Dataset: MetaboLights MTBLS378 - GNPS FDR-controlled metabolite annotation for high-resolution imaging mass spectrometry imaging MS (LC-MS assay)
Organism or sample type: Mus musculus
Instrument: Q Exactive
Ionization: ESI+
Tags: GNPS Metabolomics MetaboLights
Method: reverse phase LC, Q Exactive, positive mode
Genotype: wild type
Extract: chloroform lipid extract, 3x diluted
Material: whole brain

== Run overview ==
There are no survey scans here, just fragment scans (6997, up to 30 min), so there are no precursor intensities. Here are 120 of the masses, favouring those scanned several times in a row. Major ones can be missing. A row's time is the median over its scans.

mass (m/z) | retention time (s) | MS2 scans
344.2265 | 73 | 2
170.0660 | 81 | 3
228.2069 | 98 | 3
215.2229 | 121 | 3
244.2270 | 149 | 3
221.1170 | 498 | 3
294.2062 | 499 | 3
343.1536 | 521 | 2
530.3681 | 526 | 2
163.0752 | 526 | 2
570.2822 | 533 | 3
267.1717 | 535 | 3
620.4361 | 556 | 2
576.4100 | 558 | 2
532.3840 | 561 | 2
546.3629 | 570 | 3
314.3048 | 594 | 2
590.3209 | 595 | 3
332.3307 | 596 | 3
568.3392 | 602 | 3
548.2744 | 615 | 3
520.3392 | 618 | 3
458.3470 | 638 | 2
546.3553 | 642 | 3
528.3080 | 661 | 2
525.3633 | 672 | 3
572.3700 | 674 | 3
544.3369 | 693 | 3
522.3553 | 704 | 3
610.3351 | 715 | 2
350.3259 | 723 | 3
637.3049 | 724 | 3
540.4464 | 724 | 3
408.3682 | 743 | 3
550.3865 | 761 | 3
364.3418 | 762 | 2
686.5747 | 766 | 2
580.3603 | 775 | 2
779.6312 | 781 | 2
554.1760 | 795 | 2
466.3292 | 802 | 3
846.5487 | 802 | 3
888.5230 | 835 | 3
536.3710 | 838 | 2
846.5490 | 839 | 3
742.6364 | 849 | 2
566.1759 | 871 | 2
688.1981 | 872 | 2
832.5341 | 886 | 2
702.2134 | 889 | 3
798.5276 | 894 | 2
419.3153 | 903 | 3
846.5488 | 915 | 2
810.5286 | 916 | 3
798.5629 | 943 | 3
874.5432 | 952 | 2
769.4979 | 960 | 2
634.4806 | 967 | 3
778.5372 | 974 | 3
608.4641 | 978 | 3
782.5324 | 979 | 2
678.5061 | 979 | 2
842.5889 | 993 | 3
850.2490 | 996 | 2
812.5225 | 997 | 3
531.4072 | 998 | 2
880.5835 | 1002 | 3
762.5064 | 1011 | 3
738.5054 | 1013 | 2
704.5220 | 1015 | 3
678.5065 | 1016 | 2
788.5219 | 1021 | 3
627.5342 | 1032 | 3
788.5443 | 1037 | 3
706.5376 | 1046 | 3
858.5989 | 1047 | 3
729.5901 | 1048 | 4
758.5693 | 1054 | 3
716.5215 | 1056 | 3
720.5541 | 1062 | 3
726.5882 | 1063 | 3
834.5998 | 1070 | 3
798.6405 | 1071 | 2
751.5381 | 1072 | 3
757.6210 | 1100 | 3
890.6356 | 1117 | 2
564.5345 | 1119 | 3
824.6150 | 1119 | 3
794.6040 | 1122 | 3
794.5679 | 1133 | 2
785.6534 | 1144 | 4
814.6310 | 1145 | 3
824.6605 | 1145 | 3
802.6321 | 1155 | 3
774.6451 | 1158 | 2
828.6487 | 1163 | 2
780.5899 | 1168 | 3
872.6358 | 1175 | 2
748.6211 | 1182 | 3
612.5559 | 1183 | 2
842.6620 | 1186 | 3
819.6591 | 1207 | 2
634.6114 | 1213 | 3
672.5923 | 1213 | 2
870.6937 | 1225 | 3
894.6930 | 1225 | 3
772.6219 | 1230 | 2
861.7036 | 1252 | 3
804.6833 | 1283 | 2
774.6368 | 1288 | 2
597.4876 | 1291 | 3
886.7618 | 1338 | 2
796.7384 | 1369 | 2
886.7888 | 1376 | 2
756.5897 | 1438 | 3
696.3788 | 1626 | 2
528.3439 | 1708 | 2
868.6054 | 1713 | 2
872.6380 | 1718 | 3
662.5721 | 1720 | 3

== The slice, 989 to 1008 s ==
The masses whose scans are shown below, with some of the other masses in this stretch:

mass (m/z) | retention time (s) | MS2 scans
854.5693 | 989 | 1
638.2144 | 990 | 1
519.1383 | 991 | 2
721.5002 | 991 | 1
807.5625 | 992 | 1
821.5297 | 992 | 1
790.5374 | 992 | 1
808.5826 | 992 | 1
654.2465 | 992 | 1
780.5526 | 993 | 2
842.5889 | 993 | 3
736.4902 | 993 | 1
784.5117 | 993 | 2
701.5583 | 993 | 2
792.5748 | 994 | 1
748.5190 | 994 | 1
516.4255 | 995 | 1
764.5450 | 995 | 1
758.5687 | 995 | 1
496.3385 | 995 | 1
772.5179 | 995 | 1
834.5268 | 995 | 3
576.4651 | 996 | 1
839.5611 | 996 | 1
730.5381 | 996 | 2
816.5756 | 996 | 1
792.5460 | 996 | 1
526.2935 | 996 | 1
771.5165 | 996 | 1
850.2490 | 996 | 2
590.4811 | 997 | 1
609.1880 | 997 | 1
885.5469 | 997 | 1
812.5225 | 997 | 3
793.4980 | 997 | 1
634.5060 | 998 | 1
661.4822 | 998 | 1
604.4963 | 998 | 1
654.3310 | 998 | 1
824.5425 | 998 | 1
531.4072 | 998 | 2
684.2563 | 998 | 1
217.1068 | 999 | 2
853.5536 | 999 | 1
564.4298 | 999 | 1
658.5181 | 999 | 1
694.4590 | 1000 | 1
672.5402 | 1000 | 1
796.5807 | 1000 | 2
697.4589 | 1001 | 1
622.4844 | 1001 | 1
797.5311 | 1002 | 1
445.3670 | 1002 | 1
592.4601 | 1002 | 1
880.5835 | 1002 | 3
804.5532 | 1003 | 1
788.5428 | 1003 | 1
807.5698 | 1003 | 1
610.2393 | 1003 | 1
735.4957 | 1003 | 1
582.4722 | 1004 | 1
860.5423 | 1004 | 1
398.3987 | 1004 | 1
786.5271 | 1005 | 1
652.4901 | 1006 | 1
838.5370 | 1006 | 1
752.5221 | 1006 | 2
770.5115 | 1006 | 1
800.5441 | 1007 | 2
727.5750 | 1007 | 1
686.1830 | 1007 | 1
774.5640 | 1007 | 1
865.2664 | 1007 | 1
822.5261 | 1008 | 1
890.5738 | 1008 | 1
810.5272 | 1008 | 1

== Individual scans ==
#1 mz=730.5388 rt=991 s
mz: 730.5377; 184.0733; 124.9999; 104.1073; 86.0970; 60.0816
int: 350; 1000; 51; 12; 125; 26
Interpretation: Level 3: PC 32:2 | C40H76NO8P | [M+H]+.
Fragment ions: m/z 86.0970 C5H12N+ | m/z 124.9999 C2H6O4P+ | m/z 730.5377 C40H77NO8P+ (precursor)

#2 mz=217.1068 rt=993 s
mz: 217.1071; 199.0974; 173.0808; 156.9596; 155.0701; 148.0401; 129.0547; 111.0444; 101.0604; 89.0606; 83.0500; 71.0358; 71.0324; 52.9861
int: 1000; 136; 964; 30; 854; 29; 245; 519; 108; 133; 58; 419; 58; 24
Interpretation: Tentatively Lactone G (AA-DEG), O=C1CCCCC(=O)OCCOCCO1 (C10H16O5, [M+H]+).
Fragment ions: m/z 83.0500 C5H7O+ | m/z 89.0606 C4H9O2+ | m/z 101.0604 C5H9O2+ | m/z 111.0444 C6H7O2+ | m/z 129.0547 C6H9O3+ (loss of C4H8O2) | m/z 155.0701 C8H11O3+ (loss of C2H6O2) | m/z 173.0808 C8H13O4+ (loss of C2H4O) | m/z 199.0974 C10H15O4+ (loss of H2O) | m/z 217.1071 C10H17O5+ (precursor)
Structure candidates for C10H16O5 [M+H]+, most likely first: Lactone G (AA-DEG), O=C1CCCCC(=O)OCCOCCO1 60% | other 40%

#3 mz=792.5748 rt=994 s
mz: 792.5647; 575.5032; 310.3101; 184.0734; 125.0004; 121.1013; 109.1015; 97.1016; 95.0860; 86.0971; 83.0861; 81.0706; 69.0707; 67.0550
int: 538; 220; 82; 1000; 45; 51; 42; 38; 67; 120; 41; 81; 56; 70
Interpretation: Tentatively the lipid PS 36:0 (C42H82NO10P, [M+H]+). This scan alone may not settle the call.
Fragment ions: m/z 67.0550 C5H7+ | m/z 69.0707 C5H9+ | m/z 81.0706 C6H9+ | m/z 83.0861 C6H11+ | m/z 86.0971 C5H12N+ | m/z 95.0860 C7H11+ | m/z 109.1015 C8H13+ | m/z 121.1013 C9H13+ | m/z 125.0004 C2H6O4P+

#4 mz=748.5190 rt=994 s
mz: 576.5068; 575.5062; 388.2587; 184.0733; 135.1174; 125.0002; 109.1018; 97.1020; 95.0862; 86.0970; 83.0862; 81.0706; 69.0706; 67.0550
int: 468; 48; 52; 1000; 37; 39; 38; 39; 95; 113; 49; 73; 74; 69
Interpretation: By mass alone: 95.0862 C7H11+, 86.0970 C5H12N+, 81.0706 C6H9+, 69.0706 C5H9+, 67.0550 C5H7+.

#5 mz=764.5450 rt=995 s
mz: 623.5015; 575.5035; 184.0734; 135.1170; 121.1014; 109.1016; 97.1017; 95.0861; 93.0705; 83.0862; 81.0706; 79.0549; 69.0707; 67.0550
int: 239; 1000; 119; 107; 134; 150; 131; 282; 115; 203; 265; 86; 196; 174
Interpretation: [M+NH4]+ of PG 34:2, C40H75O10P (rule-based lipid annotation). Sum composition; the individual chains are not resolved.
Fragment ions: m/z 67.0550 C5H7+ | m/z 69.0707 C5H9+ | m/z 79.0549 C6H7+ | m/z 81.0706 C6H9+ | m/z 83.0862 C6H11+ | m/z 93.0705 C7H9+ | m/z 95.0861 C7H11+ | m/z 97.1017 C7H13+ | m/z 109.1016 C8H13+ | m/z 121.1014 C9H13+ | m/z 135.1170 C10H15+ | m/z 575.5035 C37H67O4+ | m/z 623.5015 C34H72O7P+

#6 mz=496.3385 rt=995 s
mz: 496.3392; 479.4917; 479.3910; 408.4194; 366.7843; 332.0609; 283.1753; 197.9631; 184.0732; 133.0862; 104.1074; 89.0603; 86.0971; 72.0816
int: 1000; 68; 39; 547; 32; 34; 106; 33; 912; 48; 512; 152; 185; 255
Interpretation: Level 3: LPC 16:0 | C24H50NO7P | [M+H]+.
Fragment ions: m/z 72.0816 C4H10N+ | m/z 86.0971 C5H12N+ | m/z 104.1074 C5H14NO+ | m/z 496.3392 C24H51NO7P+ (precursor)

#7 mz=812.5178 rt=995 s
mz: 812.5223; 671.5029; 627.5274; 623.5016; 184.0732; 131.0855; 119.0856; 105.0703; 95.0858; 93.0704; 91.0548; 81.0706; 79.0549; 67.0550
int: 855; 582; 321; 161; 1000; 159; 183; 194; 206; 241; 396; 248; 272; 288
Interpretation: Ion formula C47H75NO8P+; adduct and structure open. Class: Glycerophospholipids.
Fragment ions: m/z 67.0550 C5H7+ | m/z 79.0549 C6H7+ | m/z 81.0706 C6H9+ | m/z 91.0548 C7H7+ | m/z 93.0704 C7H9+ | m/z 95.0858 C7H11+ | m/z 105.0703 C8H9+ | m/z 119.0856 C9H11+ | m/z 131.0855 C10H11+ | m/z 812.5223 C47H75NO8P+ (precursor)

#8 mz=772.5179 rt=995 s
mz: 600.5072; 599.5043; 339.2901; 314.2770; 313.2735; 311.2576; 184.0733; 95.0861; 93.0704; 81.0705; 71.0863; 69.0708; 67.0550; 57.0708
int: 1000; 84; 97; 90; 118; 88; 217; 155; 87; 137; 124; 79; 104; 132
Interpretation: By mass alone: 95.0861 C7H11+, 93.0704 C7H9+, 81.0705 C6H9+, 71.0863 C5H11+, 69.0708 C5H9+, 67.0550 C5H7+, 57.0708 C4H9+.

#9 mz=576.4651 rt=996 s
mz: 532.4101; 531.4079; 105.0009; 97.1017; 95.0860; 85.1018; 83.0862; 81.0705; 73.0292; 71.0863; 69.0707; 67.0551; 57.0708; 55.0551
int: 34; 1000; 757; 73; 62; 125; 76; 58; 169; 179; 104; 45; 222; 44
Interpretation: C32H66NO5S+; most likely C32H62O5S as [M+NH4]+. No structure assigned. Class: Carboxylic acids and derivatives.
Fragment ions: m/z 55.0551 C4H7+ | m/z 57.0708 C4H9+ | m/z 67.0551 C5H7+ | m/z 69.0707 C5H9+ | m/z 71.0863 C5H11+ | m/z 73.0292 C3H5O2+ | m/z 81.0705 C6H9+ | m/z 83.0862 C6H11+ | m/z 85.1018 C6H13+ | m/z 95.0860 C7H11+ | m/z 97.1017 C7H13+ | m/z 105.0009 C3H5O2S+ | m/z 531.4079 C30H59O5S+ (loss of C2H7N)
Structure candidates for C32H62O5S [M+NH4]+, most likely first: CCCCCCCCCCCCCCOC(=O)CCS(=O)CCC(=O)OCCCCCCCCCCCC (in silico) 20% | other 80%

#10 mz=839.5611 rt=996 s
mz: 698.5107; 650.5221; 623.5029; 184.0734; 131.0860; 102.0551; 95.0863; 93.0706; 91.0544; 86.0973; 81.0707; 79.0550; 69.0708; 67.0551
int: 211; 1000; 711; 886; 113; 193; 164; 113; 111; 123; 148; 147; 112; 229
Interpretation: By mass alone: 131.0860 C10H11+, 102.0551 C4H8NO2+, 95.0863 C7H11+, 93.0706 C7H9+, 91.0544 C7H7+, 86.0973 C5H12N+, 81.0707 C6H9+, 79.0550 C6H7+, 69.0708 C5H9+, 67.0551 C5H7+.

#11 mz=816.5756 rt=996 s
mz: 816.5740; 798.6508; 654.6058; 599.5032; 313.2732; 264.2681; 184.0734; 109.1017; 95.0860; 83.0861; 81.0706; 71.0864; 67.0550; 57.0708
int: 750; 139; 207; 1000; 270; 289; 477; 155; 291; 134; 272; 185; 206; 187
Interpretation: By mass alone: 109.1017 C8H13+, 95.0860 C7H11+, 83.0861 C6H11+, 81.0706 C6H9+, 71.0864 C5H11+, 67.0550 C5H7+.

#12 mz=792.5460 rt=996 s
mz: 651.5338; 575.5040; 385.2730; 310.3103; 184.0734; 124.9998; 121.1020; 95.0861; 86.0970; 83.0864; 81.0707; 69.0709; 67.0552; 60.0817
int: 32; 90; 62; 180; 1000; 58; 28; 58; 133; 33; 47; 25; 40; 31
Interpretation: By mass alone: 95.0861 C7H11+, 86.0970 C5H12N+.

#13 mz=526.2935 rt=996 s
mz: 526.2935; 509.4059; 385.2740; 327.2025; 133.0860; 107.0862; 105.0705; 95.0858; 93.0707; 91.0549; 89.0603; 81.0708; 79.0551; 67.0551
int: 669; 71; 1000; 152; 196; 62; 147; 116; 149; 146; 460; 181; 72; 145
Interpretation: Fragments are those of a lysophosphatidylethanolamine. Mass fits LPE 22:6, C27H44NO7P, as [M+H]+. The chain is known only by its carbons and double bonds.
Fragment ions: m/z 67.0551 C5H7+ | m/z 79.0551 C6H7+ | m/z 81.0708 C6H9+ | m/z 91.0549 C7H7+ | m/z 93.0707 C7H9+ | m/z 95.0858 C7H11+ | m/z 105.0705 C8H9+ | m/z 107.0862 C8H11+ | m/z 526.2935 C27H45NO7P+ (precursor)

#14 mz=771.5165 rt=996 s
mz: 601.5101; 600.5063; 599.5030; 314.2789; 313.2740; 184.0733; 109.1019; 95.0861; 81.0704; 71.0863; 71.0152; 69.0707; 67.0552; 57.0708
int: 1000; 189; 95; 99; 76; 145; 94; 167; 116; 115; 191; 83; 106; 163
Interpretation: Ion formula C42H76O10P+; adduct and structure open. This scan alone may not settle the call.

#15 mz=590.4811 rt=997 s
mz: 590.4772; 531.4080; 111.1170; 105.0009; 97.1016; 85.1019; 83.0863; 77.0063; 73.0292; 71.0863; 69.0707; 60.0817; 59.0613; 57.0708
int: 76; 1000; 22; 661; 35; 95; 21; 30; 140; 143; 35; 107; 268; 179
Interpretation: Ranked ion formulas (unconfirmed): C33H68NO5S+, score 0.21. By mass alone: 85.1019 C6H13+, 73.0292 C3H5O2+, 71.0863 C5H11+, 60.0817 C3H10N+, 59.0613 C2H7N2+, 57.0708 C4H9+.

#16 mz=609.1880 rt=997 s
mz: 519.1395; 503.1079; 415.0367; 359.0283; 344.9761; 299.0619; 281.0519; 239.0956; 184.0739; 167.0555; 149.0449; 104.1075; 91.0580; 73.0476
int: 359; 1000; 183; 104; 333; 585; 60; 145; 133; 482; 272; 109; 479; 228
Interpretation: Likely siloxane background ion.

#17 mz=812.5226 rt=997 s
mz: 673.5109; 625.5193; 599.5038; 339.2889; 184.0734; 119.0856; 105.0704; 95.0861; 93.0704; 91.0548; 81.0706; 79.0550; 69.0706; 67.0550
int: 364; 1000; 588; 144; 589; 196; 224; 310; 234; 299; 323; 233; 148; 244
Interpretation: Ion formula probably C47H75NO8P+.
Fragment ions: m/z 67.0550 C5H7+ | m/z 69.0706 C5H9+ | m/z 79.0550 C6H7+ | m/z 81.0706 C6H9+ | m/z 91.0548 C7H7+ | m/z 93.0704 C7H9+ | m/z 95.0861 C7H11+ | m/z 105.0704 C8H9+ | m/z 119.0856 C9H11+ | m/z 599.5038 C39H67O4+ | m/z 625.5193 C41H69O4+

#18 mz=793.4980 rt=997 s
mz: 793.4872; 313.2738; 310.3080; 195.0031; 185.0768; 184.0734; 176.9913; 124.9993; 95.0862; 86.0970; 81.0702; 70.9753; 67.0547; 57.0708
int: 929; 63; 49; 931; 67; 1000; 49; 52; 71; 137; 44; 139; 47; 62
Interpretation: By mass alone: 95.0862 C7H11+, 86.0970 C5H12N+, 57.0708 C4H9+.

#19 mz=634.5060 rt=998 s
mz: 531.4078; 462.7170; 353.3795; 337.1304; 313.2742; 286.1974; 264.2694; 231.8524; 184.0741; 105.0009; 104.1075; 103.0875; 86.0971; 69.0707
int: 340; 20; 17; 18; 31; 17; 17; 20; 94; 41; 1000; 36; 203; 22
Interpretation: Ranked ion formulas (unconfirmed): C35H72NO6S+, score 0.13. By mass alone: 104.1075 C5H14NO+, 86.0971 C5H12N+.

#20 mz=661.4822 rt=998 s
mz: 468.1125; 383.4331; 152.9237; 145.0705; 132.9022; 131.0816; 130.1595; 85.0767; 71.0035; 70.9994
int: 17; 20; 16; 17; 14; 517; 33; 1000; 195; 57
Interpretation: By mass alone: 131.0816 C5H11N2O2+, 85.0767 C4H9N2+.

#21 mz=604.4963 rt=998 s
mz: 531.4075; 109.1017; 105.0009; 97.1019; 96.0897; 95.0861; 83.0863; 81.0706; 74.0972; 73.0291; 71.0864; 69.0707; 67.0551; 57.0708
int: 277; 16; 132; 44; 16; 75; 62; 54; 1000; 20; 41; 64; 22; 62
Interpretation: Ranked ion formulas (unconfirmed): C34H70NO5S+, score 0.30. By mass alone: 95.0861 C7H11+, 83.0863 C6H11+, 81.0706 C6H9+, 74.0972 C4H12N+, 69.0707 C5H9+.

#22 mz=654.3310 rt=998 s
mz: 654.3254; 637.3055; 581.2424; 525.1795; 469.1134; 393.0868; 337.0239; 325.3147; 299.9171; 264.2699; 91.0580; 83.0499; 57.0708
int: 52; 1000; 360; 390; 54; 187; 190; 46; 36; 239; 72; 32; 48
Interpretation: Ion formula probably C33H54NO8P2+.
Fragment ions: m/z 57.0708 C4H9+ | m/z 264.2699 C18H34N+ | m/z 337.0239 C11H15O8P2+ | m/z 393.0868 C15H23O8P2+ | m/z 637.3055 C33H51O8P2+ (loss of NH3)

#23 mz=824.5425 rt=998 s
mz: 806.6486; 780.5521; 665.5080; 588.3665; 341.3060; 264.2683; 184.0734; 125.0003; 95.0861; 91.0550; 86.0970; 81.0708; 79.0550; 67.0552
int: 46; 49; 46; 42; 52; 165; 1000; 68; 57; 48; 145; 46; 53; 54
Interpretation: Ion formula probably C45H79NO10P+.
Fragment ions: m/z 67.0552 C5H7+ | m/z 79.0550 C6H7+ | m/z 81.0708 C6H9+ | m/z 86.0970 C5H12N+ | m/z 91.0550 C7H7+ | m/z 95.0861 C7H11+ | m/z 125.0003 C2H6O4P+ | m/z 341.3060 C21H41O3+ | m/z 588.3665 C30H55NO8P+ | m/z 665.5080 C43H70O3P+

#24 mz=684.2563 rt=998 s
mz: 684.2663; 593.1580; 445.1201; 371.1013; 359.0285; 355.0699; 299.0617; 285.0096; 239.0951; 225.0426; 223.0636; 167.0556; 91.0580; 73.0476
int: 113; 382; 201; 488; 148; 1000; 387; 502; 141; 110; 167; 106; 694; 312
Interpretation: Likely siloxane background ion.

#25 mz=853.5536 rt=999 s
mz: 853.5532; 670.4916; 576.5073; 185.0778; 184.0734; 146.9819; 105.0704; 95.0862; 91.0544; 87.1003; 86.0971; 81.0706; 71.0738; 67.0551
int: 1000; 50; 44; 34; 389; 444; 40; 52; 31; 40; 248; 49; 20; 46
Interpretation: By mass alone: 105.0704 C8H9+, 95.0862 C7H11+, 91.0544 C7H7+, 86.0971 C5H12N+, 81.0706 C6H9+, 67.0551 C5H7+.

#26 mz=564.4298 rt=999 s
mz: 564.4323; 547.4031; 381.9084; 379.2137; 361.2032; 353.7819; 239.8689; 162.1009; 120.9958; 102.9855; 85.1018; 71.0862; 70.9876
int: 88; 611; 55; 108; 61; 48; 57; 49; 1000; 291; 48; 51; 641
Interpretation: [M+NH4]+ of C30H58O6S; a weak lead is Propanoic acid, 3,3'-sulfonylbis-, didodecyl ester, CCCCCCCCCCCCOC(=O)CCS(=O)(=O)CCC(=O)OCCCCCCCCCCCC or something close to it. This scan alone may not settle the call.
Fragment ions: m/z 71.0862 C5H11+ | m/z 85.1018 C6H13+ | m/z 102.9855 C3H3O2S+ | m/z 120.9958 C3H5O3S+ | m/z 547.4031 C30H59O6S+ (loss of NH3) | m/z 564.4323 C30H62NO6S+ (precursor)

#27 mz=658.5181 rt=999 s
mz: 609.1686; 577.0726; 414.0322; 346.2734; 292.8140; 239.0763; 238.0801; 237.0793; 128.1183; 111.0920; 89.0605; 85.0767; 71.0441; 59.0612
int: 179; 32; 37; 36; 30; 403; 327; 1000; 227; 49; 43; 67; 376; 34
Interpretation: By mass alone: 128.1183 C6H14N3+, 85.0767 C4H9N2+.

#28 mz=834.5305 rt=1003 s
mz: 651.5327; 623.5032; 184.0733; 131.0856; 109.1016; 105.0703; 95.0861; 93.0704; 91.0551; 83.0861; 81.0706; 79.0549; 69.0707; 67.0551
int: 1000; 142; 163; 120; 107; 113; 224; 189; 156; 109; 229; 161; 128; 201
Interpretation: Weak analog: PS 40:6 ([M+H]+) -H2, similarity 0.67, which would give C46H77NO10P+. By mass alone: 131.0856 C10H11+, 109.1016 C8H13+, 105.0703 C8H9+, 95.0861 C7H11+, 93.0704 C7H9+, 91.0551 C7H7+, 83.0861 C6H11+, 81.0706 C6H9+, 79.0549 C6H7+, 69.0707 C5H9+, 67.0551 C5H7+.

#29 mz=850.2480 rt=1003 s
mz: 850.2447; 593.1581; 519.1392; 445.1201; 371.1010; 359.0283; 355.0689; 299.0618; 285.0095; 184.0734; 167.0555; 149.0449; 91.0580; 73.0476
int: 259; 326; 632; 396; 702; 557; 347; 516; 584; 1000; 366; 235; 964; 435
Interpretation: Likely siloxane background ion. This scan alone may not settle the call.

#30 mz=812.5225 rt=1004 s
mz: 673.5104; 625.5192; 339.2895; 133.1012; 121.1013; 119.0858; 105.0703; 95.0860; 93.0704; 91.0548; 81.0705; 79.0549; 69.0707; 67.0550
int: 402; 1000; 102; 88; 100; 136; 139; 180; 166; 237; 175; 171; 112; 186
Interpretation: Ion formula probably C47H75NO8P+.
Fragment ions: m/z 67.0550 C5H7+ | m/z 69.0707 C5H9+ | m/z 79.0549 C6H7+ | m/z 81.0705 C6H9+ | m/z 91.0548 C7H7+ | m/z 93.0704 C7H9+ | m/z 95.0860 C7H11+ | m/z 105.0703 C8H9+ | m/z 119.0858 C9H11+ | m/z 121.1013 C9H13+ | m/z 133.1012 C10H13+ | m/z 339.2895 C21H39O3+ | m/z 625.5192 C41H69O4+ | m/z 673.5104 C44H67NO4+•

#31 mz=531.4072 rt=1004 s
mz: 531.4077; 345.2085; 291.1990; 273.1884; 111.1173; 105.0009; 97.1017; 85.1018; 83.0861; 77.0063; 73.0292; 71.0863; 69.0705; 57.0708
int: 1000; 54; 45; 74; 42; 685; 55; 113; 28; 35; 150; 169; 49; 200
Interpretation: [M+H]+ of C30H58O5S; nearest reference C(CCCCCCC)CCCCOC(=O)CCSCCC(=O)OCCCCCCC(O)CCCCC, or a close isomer. The spectrum does not place double bonds or branches. Compound class: Organic acids and derivatives > Carboxylic acids and derivatives.
Fragment ions: m/z 71.0863 C5H11+ | m/z 73.0292 C3H5O2+ | m/z 77.0063 C2H5OS+ | m/z 83.0861 C6H11+ | m/z 85.1018 C6H13+ | m/z 97.1017 C7H13+ | m/z 105.0009 C3H5O2S+ | m/z 111.1173 C8H15+ | m/z 273.1884 C15H29O2S+ | m/z 291.1990 C15H31O3S+ | m/z 531.4077 C30H59O5S+ (precursor)

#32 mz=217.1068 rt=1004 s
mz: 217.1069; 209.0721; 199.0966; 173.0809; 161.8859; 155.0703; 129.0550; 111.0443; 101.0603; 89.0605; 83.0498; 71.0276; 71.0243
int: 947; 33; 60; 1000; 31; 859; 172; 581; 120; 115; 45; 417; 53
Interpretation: Tentatively Lactone G (AA-DEG), O=C1CCCCC(=O)OCCOCCO1 (C10H16O5, [M+H]+).
Fragment ions: m/z 83.0498 C5H7O+ | m/z 89.0605 C4H9O2+ | m/z 101.0603 C5H9O2+ | m/z 111.0443 C6H7O2+ | m/z 129.0550 C6H9O3+ (loss of C4H8O2) | m/z 155.0703 C8H11O3+ (loss of C2H6O2) | m/z 173.0809 C8H13O4+ (loss of C2H4O) | m/z 199.0966 C10H15O4+ (loss of H2O) | m/z 217.1069 C10H17O5+ (precursor)
Structure candidates for C10H16O5 [M+H]+, most likely first: Lactone G (AA-DEG), O=C1CCCCC(=O)OCCOCCO1 60% | other 40%

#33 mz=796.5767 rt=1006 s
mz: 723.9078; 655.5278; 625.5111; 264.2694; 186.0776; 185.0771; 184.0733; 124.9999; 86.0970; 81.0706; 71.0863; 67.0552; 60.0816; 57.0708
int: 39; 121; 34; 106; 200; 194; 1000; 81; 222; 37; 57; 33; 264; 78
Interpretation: By mass alone: 86.0970 C5H12N+, 71.0863 C5H11+, 60.0816 C3H10N+.

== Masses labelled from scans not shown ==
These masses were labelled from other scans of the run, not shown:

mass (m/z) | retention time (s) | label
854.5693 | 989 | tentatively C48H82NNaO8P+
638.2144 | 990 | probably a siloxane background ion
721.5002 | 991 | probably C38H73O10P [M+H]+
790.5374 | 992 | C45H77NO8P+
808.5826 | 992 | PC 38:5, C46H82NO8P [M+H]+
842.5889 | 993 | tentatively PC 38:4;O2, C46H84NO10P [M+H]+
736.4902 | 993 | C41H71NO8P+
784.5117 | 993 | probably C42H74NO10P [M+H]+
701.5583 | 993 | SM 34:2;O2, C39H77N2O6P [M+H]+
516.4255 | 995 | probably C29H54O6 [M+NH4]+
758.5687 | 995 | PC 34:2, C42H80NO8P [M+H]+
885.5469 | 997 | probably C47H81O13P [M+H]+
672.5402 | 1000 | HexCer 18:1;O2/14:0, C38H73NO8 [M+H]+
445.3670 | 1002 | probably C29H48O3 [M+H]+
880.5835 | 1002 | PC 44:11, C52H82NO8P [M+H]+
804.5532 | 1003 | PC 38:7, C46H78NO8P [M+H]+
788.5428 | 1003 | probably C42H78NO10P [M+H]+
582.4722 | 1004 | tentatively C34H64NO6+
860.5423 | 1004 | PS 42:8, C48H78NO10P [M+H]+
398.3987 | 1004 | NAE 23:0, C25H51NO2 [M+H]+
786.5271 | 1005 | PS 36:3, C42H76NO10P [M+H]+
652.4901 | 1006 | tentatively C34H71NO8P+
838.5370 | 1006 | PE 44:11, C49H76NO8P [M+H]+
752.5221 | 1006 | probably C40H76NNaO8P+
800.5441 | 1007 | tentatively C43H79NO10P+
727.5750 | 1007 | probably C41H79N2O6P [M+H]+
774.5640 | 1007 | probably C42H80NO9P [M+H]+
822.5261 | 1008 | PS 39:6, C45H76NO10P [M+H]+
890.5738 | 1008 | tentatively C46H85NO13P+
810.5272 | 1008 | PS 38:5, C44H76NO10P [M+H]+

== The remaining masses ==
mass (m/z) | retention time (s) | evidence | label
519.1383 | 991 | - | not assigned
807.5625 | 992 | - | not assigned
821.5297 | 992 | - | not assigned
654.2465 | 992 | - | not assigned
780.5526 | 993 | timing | probably [M+Na]+ of the molecule that gives 758.5687 (PC 34:2)
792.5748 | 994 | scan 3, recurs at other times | tentatively PS 36:0, C42H82NO10P [M+H]+ (perhaps background, or a peak's tail)
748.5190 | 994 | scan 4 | not assigned
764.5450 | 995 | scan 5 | PG 34:2 or its isomer BMP, C40H75O10P [M+NH4]+
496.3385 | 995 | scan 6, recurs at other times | LPC 16:0, C24H50NO7P [M+H]+ (perhaps background, or a peak's tail)
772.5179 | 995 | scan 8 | not assigned
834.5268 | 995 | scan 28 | not assigned
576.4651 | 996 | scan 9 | probably C32H62O5S [M+NH4]+
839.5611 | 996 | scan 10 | not assigned
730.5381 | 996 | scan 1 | PC 32:2, C40H76NO8P [M+H]+
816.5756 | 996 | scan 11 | not assigned
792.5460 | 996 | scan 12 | not assigned
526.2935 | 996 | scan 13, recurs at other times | LPE 22:6, C27H44NO7P [M+H]+ (perhaps background, or a peak's tail)
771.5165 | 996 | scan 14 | probably C42H76O10P+
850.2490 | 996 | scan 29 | probably a siloxane background ion
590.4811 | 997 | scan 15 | not assigned
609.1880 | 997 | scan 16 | probably a siloxane background ion
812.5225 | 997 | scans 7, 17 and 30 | C47H75NO8P+
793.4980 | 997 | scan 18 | not assigned
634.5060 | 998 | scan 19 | not assigned
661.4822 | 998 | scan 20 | not assigned
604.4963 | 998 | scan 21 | not assigned
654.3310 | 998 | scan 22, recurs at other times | tentatively C33H54NO8P2+ (perhaps background, or a peak's tail)
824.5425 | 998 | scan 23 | tentatively C45H79NO10P+
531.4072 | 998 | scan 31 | tentatively CCCCCCCCCCCCOC(=O)CCSCCC(=O)OCCCCCCC(O)CCCCC or an isomer, C30H58O5S [M+H]+, usually a lab contaminant
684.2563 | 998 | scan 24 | probably a siloxane background ion
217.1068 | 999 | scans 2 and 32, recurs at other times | tentatively Lactone G (AA-DEG), C10H16O5 [M+H]+, usually a lab contaminant (perhaps background, or a peak's tail)
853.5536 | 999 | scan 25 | not assigned
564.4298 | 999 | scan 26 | tentatively Propanoic acid, 3,3'-sulfonylbis-, didodecyl ester or an isomer, C30H58O6S [M+NH4]+, usually a lab contaminant
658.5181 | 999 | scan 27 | not assigned
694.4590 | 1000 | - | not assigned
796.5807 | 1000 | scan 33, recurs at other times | not assigned (perhaps background, or a peak's tail)
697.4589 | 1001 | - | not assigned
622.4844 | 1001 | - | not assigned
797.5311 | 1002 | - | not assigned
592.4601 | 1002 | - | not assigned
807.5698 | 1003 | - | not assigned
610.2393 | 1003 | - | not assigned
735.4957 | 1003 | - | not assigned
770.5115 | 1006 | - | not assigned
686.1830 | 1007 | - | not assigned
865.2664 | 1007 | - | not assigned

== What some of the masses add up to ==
- At 995 s, 2 masses probably come from one molecule, PC 34:2 (C42H80NO8P): 758.5687 [M+H]+ and 780.5526 [M+Na]+.